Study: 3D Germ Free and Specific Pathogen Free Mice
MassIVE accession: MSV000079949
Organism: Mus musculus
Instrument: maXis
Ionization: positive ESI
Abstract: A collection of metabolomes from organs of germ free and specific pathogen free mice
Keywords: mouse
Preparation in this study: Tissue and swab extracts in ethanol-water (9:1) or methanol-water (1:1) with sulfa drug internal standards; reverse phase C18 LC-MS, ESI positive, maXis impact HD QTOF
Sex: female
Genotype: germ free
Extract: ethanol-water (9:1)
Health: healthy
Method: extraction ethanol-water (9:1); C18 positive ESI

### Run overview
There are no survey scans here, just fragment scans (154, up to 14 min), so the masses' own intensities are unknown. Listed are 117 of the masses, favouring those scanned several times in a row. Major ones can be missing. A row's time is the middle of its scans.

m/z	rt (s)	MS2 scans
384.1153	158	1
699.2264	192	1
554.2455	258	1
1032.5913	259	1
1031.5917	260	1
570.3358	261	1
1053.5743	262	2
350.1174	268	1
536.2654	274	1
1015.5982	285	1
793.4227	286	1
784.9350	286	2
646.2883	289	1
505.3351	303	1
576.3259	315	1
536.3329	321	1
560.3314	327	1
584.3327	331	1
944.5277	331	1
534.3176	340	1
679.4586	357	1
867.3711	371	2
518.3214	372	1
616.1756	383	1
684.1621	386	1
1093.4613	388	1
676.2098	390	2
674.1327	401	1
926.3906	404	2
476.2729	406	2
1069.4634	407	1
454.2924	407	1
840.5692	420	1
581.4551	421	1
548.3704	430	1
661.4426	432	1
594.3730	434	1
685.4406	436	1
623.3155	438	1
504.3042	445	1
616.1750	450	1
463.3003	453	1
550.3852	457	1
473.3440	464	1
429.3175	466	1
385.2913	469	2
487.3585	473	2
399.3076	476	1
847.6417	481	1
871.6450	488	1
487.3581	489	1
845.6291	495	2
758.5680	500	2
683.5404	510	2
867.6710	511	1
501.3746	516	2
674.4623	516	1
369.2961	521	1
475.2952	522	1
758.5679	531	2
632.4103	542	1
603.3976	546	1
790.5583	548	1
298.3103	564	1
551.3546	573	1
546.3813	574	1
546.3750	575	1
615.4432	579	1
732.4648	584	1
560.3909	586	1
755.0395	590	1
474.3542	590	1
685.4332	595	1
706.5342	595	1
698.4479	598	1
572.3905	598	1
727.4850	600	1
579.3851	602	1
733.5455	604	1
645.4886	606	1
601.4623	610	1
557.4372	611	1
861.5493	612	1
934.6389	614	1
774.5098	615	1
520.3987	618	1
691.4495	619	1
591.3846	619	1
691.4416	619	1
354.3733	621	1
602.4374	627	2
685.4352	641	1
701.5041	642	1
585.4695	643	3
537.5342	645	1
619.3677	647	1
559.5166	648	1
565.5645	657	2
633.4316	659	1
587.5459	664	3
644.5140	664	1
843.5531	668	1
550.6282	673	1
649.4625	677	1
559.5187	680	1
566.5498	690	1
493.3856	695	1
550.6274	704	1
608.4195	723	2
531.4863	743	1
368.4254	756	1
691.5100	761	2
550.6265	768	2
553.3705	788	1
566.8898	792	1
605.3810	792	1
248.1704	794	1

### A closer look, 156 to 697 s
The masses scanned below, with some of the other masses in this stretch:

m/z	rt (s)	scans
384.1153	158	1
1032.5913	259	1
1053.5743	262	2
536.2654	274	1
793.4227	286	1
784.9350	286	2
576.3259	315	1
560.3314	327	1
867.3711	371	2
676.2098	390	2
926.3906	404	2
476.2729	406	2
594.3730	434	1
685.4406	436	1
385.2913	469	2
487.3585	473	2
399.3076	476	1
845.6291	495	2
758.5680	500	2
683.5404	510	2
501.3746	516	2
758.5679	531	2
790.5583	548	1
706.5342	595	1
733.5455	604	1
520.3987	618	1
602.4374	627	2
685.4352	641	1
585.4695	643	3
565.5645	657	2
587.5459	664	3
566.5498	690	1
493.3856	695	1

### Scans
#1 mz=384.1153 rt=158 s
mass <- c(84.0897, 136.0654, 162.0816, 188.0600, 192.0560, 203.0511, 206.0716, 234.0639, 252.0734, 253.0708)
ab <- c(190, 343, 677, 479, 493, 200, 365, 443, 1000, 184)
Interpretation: Tentatively S-N6-succinyladenosine, O=C(O)CC(Nc1ncnc2c1ncn2C1OC(CO)C(O)C1O)C(=O)O (C14H17N5O8, [M+H]+). Likely class: Purine nucleosides.
Fragment ions:
252.0734 C9H10N5O4+
234.0639 C11H10N2O4+•
206.0716 C13H8N3+
203.0511 C3H11N2O8+
Possible structures for C14H17N5O8 [M+H]+ (probability):
0.54 S-N6-succinyladenosine, O=C(O)CC(Nc1ncnc2c1ncn2C1OC(CO)C(O)C1O)C(=O)O
0.03 O=C(O)CN(CC(=O)O)c1ncnc2c1ncn2C1OC(CO)C(O)C1O
0.43 other

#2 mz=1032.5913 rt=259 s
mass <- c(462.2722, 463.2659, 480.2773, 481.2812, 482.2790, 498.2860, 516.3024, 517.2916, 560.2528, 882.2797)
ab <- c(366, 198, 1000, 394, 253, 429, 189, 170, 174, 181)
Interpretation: The ion is C52H91N2O14S2+. What was isolated is the M+1 isotope of that ion.

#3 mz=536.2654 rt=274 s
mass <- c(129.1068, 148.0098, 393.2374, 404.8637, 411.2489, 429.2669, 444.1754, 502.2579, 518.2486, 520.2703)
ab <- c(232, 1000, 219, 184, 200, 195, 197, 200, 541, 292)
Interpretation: Tentative composition C26H43NNaO7S+. This scan alone may not settle the call.

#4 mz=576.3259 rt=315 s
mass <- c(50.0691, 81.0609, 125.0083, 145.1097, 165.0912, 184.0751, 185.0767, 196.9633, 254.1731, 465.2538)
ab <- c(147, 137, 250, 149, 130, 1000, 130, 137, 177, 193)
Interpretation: Tentative composition C28H51NO9P+. This scan alone may not settle the call.
Fragment ions:
184.0751 C12H10NO+
165.0912 C10H13O2+

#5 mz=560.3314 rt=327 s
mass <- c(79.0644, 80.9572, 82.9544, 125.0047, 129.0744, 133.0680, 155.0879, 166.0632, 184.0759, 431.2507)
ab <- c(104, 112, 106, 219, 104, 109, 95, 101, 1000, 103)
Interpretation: Tentative composition C28H51NO8P+. This scan alone may not settle the call.
Fragment ions:
184.0759 C12H10NO+
166.0632 C5H13NO3P+

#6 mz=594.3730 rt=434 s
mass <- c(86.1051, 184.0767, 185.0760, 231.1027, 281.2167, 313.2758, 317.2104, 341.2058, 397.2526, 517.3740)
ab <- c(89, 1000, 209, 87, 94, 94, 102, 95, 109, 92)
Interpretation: Tentative composition C29H57NO9P+. This scan alone may not settle the call.
Fragment ions:
317.2104 C20H29O3+
231.1027 C14H15O3+
184.0767 C12H10NO+

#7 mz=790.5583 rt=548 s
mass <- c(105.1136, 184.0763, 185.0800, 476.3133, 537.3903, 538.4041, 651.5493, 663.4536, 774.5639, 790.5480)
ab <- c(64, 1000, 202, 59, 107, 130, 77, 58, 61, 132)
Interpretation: Tentative composition C42H81NO10P+. Likely class: Glycerophospholipids.
Fragment ions:
651.5493 C40H76O4P+
538.4041 C31H57NO4P+
537.3903 C28H58O7P+
476.3133 C24H47NO6P+
184.0763 C12H10NO+

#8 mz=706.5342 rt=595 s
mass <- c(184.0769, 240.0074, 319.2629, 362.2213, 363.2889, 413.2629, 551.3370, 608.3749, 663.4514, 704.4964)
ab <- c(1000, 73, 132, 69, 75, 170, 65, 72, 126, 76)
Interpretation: Tentative composition C38H77NO8P+.

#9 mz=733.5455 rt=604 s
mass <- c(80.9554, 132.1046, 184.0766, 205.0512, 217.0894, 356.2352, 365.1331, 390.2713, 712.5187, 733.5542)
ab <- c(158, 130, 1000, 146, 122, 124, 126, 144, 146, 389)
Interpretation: The ion is C39H78N2O8P+. This scan alone may not settle the call.

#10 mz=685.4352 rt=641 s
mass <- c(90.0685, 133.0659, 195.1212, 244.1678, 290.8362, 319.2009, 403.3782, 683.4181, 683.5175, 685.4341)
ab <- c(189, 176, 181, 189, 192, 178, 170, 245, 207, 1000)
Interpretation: Tentative composition C42H63NaO4P+. Another ion of the same compound would help confirm this.

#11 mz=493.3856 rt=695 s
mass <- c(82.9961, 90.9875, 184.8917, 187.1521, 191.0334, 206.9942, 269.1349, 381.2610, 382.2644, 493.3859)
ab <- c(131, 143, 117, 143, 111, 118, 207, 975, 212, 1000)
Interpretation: Tentative composition C28H54NaO5+.

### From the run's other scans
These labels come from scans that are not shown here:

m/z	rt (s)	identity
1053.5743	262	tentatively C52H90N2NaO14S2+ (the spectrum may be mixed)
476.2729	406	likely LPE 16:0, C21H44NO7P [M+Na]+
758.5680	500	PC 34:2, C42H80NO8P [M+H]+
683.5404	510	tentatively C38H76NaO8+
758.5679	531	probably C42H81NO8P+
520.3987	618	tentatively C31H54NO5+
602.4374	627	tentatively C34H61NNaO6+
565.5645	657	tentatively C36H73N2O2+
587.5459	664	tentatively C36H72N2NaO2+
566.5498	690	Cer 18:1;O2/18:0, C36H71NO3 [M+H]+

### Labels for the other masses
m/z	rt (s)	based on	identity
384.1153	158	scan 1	tentatively S-N6-succinyladenosine, C14H17N5O8 [M+H]+
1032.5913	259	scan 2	perhaps an isotope peak of C52H91N2O14S2+
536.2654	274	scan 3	tentatively C26H43NNaO7S+
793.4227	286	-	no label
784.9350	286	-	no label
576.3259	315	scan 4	tentatively C28H51NO9P+
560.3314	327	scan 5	tentatively C28H51NO8P+
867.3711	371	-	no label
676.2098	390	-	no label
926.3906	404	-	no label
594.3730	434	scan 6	tentatively C29H57NO9P+
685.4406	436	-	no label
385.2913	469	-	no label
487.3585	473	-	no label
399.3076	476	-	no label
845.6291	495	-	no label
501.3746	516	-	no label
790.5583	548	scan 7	tentatively C42H81NO10P+
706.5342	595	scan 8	tentatively C38H77NO8P+
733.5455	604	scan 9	probably C39H78N2O8P+
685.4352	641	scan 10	tentatively C42H63NaO4P+
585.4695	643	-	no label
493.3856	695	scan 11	tentatively C28H54NaO5+